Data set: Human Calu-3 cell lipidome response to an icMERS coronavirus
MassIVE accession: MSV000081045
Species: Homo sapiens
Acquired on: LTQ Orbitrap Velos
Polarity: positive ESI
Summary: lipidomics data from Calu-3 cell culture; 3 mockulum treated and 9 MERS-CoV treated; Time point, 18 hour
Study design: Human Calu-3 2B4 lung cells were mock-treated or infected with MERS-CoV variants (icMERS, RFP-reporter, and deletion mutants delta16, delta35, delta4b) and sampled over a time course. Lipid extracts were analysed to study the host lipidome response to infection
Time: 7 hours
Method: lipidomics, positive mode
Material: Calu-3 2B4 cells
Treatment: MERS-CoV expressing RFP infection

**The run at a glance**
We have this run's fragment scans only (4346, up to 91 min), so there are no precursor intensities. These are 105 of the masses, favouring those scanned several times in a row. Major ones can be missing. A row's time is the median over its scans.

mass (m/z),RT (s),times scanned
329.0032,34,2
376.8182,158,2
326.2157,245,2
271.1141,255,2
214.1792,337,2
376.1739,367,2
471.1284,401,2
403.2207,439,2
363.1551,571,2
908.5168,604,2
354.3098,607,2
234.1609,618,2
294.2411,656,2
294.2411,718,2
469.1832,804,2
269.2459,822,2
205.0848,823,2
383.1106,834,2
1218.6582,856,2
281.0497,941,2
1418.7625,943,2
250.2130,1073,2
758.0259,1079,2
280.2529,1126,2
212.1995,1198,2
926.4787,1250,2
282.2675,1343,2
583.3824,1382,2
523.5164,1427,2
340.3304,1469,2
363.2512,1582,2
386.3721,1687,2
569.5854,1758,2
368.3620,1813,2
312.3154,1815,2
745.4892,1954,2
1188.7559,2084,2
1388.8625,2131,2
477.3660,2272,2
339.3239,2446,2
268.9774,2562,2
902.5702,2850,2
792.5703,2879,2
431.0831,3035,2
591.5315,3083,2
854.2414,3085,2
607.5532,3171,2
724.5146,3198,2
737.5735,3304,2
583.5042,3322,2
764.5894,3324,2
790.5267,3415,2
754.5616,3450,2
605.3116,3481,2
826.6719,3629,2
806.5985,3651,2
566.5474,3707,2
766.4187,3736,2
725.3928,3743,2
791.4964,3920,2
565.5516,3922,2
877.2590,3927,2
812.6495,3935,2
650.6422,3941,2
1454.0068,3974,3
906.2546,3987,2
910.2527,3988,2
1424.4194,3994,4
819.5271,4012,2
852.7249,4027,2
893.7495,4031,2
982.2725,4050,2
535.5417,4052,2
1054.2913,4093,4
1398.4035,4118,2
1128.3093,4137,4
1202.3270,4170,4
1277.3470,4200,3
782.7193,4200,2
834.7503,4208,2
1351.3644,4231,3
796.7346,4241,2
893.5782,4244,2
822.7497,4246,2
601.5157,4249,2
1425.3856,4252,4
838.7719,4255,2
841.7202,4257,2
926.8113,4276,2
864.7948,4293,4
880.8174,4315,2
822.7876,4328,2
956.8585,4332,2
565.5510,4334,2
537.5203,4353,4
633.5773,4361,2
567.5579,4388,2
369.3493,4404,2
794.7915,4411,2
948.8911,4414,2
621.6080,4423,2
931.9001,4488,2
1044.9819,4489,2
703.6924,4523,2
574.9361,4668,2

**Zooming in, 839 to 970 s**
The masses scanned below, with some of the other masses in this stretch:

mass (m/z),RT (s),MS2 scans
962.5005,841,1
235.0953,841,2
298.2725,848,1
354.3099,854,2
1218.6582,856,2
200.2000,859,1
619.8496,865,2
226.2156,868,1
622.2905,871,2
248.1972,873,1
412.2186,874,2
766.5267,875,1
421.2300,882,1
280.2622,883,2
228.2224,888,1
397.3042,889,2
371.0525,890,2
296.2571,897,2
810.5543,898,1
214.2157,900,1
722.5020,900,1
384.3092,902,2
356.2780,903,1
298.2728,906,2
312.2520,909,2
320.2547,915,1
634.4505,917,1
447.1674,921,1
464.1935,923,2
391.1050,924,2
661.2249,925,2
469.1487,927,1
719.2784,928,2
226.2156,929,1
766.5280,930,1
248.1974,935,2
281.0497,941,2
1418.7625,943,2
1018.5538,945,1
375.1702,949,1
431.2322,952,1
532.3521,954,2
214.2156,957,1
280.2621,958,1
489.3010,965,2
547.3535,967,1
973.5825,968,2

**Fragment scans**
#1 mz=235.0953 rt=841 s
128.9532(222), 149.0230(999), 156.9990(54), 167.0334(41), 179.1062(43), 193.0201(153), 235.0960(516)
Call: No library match. Tentative formulas, best first: C13H15O4+, score 0.77. Top candidate: [M+H]+ of C13H14O4. If C13H15O4+: assigned ions: 179.1062 C11H15O2+, 167.0334 C8H7O4+, 149.0230 C8H5O3+.

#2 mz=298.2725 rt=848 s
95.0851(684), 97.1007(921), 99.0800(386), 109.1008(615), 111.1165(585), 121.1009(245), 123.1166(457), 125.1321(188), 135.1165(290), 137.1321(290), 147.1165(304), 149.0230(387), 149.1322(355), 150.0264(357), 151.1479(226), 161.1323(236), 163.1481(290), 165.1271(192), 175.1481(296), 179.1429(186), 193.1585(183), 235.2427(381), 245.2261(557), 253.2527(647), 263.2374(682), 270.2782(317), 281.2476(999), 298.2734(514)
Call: Composition C18H36NO2+; not identified further.
Peaks:
  m/z 95.0851 C7H11+
  m/z 97.1007 C7H13+
  m/z 99.0800 C6H11O+
  m/z 109.1008 C8H13+
  m/z 111.1165 C8H15+
  m/z 121.1009 C9H13+
  m/z 123.1166 C9H15+
  m/z 125.1321 C9H17+
  m/z 135.1165 C10H15+
  m/z 137.1321 C10H17+
  m/z 147.1165 C11H15+
  m/z 149.1322 C11H17+
  m/z 151.1479 C11H19+
  m/z 161.1323 C12H17+
  m/z 163.1481 C12H19+
  m/z 245.2261 C18H29+ (loss of 2 H2O + NH3)
  m/z 253.2527 C17H33O+ (loss of CH3NO)
  m/z 263.2374 C18H31O+ (loss of H2O + NH3)
  m/z 270.2782 C17H36NO+ (loss of CO)
  m/z 281.2476 C18H33O2+ (loss of NH3)
  m/z 298.2734 C18H36NO2+ precursor

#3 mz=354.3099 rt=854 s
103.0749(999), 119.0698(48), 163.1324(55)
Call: Reads as siloxane background ion. A better scan would help confirm this.

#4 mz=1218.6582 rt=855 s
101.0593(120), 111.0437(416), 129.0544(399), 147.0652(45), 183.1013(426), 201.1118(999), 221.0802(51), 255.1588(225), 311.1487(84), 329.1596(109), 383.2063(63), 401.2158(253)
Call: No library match. No formula scored well. By mass alone: 129.0544 C6H9O3+, 111.0437 C6H7O2+, 101.0593 C5H9O2+.

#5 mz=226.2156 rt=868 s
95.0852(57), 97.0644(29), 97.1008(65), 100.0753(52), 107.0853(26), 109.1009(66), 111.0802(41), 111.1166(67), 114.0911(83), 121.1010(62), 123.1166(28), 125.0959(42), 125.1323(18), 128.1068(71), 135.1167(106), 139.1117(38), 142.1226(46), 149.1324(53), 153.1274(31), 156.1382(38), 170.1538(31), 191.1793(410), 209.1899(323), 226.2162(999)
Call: Composition C14H28NO+; not identified further.
Peaks:
  m/z 95.0852 C7H11+
  m/z 97.0644 C6H9O+
  m/z 97.1008 C7H13+
  m/z 100.0753 C5H10NO+
  m/z 107.0853 C8H11+
  m/z 109.1009 C8H13+
  m/z 111.0802 C7H11O+
  m/z 111.1166 C8H15+
  m/z 114.0911 C6H12NO+
  m/z 121.1010 C9H13+
  m/z 123.1166 C9H15+
  m/z 125.0959 C8H13O+
  m/z 125.1323 C9H17+
  m/z 128.1068 C7H14NO+ (loss of C7H14)
  m/z 139.1117 C9H15O+ (loss of C5H13N)
  m/z 142.1226 C8H16NO+ (loss of C6H12)
  m/z 149.1324 C11H17+
  m/z 153.1274 C10H17O+ (loss of C4H11N)
  m/z 156.1382 C9H18NO+ (loss of C5H10)
  m/z 170.1538 C10H20NO+ (loss of C4H8)
  m/z 191.1793 C14H23+ (loss of H2O + NH3)
  m/z 209.1899 C14H25O+ (loss of NH3)
  m/z 226.2162 C14H28NO+ precursor

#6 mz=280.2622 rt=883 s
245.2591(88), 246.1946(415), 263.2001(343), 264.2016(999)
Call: Composition C18H34NO+; not identified further. A better scan would help confirm this. Much of the strong signal is not assigned to this ion.

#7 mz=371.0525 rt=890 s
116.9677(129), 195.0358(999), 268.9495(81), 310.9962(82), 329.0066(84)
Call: Reads as metal adduct ion.

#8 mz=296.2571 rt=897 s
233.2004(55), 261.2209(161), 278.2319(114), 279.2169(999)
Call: Composition C18H34NO2+; not identified further. A better scan would help confirm this.

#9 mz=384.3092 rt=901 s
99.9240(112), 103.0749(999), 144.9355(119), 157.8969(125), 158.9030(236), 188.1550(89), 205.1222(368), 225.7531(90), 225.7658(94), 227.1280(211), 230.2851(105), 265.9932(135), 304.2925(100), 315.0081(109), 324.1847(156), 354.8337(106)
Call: Ion formula probably C22H42NO4+.
Peaks:
  m/z 103.0749 C5H11O2+
  m/z 205.1222 C13H17O2+
  m/z 227.1280 C12H19O4+

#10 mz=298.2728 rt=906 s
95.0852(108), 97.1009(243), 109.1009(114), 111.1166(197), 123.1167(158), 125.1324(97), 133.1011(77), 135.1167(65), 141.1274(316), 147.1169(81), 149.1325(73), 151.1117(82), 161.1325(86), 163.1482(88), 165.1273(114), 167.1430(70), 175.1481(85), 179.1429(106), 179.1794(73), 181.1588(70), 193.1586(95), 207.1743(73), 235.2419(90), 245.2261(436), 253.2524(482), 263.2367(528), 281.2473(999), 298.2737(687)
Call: Composition C18H36NO2+; not identified further.
Peaks:
  m/z 95.0852 C7H11+
  m/z 97.1009 C7H13+
  m/z 109.1009 C8H13+
  m/z 111.1166 C8H15+
  m/z 123.1167 C9H15+
  m/z 125.1324 C9H17+
  m/z 133.1011 C10H13+
  m/z 135.1167 C10H15+
  m/z 141.1274 C9H17O+
  m/z 147.1169 C11H15+
  m/z 149.1325 C11H17+
  m/z 151.1117 C10H15O+
  m/z 161.1325 C12H17+
  m/z 163.1482 C12H19+
  m/z 167.1430 C11H19O+
  m/z 179.1794 C13H23+
  m/z 181.1588 C12H21O+
  m/z 235.2419 C17H31+ (loss of CH5NO2)
  m/z 245.2261 C18H29+ (loss of 2 H2O + NH3)
  m/z 253.2524 C17H33O+ (loss of CH3NO)
  m/z 263.2367 C18H31O+ (loss of H2O + NH3)
  m/z 281.2473 C18H33O2+ (loss of NH3)
  m/z 298.2737 C18H36NO2+ precursor

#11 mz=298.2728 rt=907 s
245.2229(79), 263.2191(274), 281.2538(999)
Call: Ion formula probably C18H36NO2+. A better scan would help confirm this. Much of the strong signal is not assigned to this ion.

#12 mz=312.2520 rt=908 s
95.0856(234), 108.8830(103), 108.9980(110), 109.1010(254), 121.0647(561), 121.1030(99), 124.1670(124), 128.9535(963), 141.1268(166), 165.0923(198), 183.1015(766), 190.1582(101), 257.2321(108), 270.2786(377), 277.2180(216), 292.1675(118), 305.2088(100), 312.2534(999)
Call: Composition C18H34NO3+; not identified further. A better scan would help confirm this.

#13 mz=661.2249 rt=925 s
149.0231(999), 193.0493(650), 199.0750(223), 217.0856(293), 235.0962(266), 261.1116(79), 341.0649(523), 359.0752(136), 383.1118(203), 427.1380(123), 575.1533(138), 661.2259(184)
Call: Ion formula probably C36H37O12+.
Structure candidates for C36H36O12 [M+H]+, most likely first:
  CC1(C)COC(=O)c2ccccc2C(=O)OCCOC(=O)c2ccccc2C(=O)OCC(C)(C)COC(=O)c2ccccc2C(=O)OC1 (in silico): 0.15
  none of these: 0.85
Peaks:
  m/z 149.0231 C8H5O3+
  m/z 193.0493 C10H9O4+
  m/z 199.0750 C13H11O2+
  m/z 217.0856 C13H13O3+
  m/z 235.0962 C13H15O4+
  m/z 261.1116 C15H17O4+
  m/z 341.0649 C18H13O7+
  m/z 359.0752 C18H15O8+
  m/z 383.1118 C21H19O7+
  m/z 427.1380 C23H23O8+
  m/z 575.1533 C31H27O11+ (loss of C5H10O)
  m/z 661.2259 C36H37O12+ precursor

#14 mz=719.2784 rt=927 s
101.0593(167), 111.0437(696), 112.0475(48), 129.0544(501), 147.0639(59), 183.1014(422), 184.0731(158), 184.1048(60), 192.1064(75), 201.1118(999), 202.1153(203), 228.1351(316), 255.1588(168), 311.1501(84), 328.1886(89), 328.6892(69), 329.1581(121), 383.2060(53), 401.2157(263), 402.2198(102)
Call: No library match. No formula scored well. By mass alone: 129.0544 C6H9O3+, 111.0437 C6H7O2+, 101.0593 C5H9O2+.

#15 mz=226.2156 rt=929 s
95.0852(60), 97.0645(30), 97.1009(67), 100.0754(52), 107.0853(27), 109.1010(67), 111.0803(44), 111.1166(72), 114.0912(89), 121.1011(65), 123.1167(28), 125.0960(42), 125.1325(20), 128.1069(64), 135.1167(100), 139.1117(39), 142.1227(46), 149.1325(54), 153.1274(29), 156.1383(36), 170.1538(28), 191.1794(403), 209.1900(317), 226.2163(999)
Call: Composition C14H28NO+; not identified further.
Peaks:
  m/z 95.0852 C7H11+
  m/z 97.0645 C6H9O+
  m/z 97.1009 C7H13+
  m/z 100.0754 C5H10NO+
  m/z 107.0853 C8H11+
  m/z 109.1010 C8H13+
  m/z 111.0803 C7H11O+
  m/z 111.1166 C8H15+
  m/z 114.0912 C6H12NO+
  m/z 121.1011 C9H13+
  m/z 123.1167 C9H15+
  m/z 125.0960 C8H13O+
  m/z 125.1325 C9H17+
  m/z 128.1069 C7H14NO+ (loss of C7H14)
  m/z 139.1117 C9H15O+ (loss of C5H13N)
  m/z 142.1227 C8H16NO+ (loss of C6H12)
  m/z 149.1325 C11H17+
  m/z 153.1274 C10H17O+ (loss of C4H11N)
  m/z 156.1383 C9H18NO+ (loss of C5H10)
  m/z 170.1538 C10H20NO+ (loss of C4H8)
  m/z 191.1794 C14H23+ (loss of H2O + NH3)
  m/z 209.1900 C14H25O+ (loss of NH3)
  m/z 226.2163 C14H28NO+ precursor

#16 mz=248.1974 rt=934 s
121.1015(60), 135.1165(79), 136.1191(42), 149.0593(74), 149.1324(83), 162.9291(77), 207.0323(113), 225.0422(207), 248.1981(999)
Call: Ion formula probably C14H27NNaO+. This ion alone may not settle the call.

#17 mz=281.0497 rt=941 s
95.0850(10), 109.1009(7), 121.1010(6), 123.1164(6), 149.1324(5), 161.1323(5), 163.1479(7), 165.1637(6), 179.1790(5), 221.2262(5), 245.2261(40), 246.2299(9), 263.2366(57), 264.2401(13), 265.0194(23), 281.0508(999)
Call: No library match. No formula scored well.

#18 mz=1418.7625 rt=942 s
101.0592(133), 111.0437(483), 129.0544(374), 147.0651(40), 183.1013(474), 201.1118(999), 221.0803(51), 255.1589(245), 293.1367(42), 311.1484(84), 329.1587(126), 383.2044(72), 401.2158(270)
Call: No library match. No formula scored well. By mass alone: 129.0544 C6H9O3+, 111.0437 C6H7O2+, 101.0592 C5H9O2+.

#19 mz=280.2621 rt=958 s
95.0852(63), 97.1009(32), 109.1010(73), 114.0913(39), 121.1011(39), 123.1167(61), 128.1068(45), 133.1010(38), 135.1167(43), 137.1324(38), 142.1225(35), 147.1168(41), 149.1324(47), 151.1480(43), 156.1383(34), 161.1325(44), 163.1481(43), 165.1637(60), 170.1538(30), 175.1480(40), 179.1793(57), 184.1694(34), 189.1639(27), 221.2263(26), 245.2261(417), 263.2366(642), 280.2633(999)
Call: Composition C18H34NO+; not identified further. Class: Fatty Acyls.
Peaks:
  m/z 95.0852 C7H11+
  m/z 97.1009 C7H13+
  m/z 109.1010 C8H13+
  m/z 114.0913 C6H12NO+
  m/z 121.1011 C9H13+
  m/z 123.1167 C9H15+
  m/z 128.1068 C7H14NO+
  m/z 133.1010 C10H13+
  m/z 135.1167 C10H15+
  m/z 137.1324 C10H17+
  m/z 142.1225 C8H16NO+
  m/z 147.1168 C11H15+
  m/z 149.1324 C11H17+
  m/z 151.1480 C11H19+
  m/z 156.1383 C9H18NO+
  m/z 163.1481 C12H19+
  m/z 165.1637 C12H21+
  m/z 170.1538 C10H20NO+
  m/z 179.1793 C13H23+
  m/z 184.1694 C11H22NO+ (loss of C7H12)
  m/z 221.2263 C16H29+ (loss of C2H5NO)
  m/z 245.2261 C18H29+ (loss of H2O + NH3)
  m/z 263.2366 C18H31O+ (loss of NH3)
  m/z 280.2633 C18H34NO+ precursor

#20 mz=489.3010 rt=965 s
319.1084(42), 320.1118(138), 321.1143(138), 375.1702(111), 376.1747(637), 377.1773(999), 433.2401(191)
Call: Ion formula probably C29H44O4P+. What was isolated is the M+2 isotope of that ion.

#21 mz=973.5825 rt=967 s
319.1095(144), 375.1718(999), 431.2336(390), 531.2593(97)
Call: Ion formula probably C58H87O8P2+.
Peaks:
  m/z 319.1095 C17H20O4P+
  m/z 375.1718 C21H28O4P+
  m/z 431.2336 C25H36O4P+

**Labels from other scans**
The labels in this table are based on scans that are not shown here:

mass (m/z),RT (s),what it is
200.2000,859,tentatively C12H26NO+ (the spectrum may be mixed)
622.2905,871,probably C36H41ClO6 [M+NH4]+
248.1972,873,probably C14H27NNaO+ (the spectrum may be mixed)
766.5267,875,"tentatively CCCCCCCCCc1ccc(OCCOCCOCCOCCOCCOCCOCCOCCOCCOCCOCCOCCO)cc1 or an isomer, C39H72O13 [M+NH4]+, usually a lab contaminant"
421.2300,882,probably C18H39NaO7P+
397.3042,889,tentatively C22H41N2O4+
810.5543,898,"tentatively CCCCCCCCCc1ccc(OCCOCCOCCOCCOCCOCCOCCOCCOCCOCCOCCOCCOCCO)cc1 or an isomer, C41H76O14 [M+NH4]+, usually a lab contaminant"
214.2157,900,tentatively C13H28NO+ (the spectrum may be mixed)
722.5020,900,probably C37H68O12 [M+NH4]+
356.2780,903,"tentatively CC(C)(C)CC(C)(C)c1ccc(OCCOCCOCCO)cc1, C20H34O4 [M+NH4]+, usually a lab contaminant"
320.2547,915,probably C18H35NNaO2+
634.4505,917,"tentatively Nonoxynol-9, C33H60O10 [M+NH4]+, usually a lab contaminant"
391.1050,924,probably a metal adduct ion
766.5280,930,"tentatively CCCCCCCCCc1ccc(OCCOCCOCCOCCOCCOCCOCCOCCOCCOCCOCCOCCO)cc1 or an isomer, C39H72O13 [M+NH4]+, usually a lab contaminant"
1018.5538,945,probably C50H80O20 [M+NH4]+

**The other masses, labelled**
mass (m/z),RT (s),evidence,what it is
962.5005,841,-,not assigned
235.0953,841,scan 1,not assigned
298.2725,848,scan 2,C18H36NO2+
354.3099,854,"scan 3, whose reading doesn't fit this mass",not assigned
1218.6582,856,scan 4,not assigned
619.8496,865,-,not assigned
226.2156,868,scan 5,C14H28NO+
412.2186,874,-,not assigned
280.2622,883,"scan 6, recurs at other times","probably C18H34NO+ (the spectrum may be mixed) (perhaps background, or a peak's tail)"
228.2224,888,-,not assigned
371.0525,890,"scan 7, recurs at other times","probably a metal adduct ion (perhaps background, or a peak's tail)"
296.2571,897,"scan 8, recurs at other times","probably C18H34NO2+ (perhaps background, or a peak's tail)"
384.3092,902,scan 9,tentatively C22H42NO4+
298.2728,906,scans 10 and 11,C18H36NO2+
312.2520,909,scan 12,probably C18H34NO3+
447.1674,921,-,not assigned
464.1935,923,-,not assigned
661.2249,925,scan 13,tentatively C36H37O12+
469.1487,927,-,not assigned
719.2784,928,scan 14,not assigned
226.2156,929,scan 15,C14H28NO+
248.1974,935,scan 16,tentatively C14H27NNaO+
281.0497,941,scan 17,not assigned
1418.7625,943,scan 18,not assigned
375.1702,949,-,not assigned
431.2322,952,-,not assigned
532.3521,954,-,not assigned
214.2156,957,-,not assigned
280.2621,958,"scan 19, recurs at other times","C18H34NO+ (perhaps background, or a peak's tail)"
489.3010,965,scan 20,perhaps an isotope peak of C29H44O4P+
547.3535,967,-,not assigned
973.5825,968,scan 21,tentatively C58H87O8P2+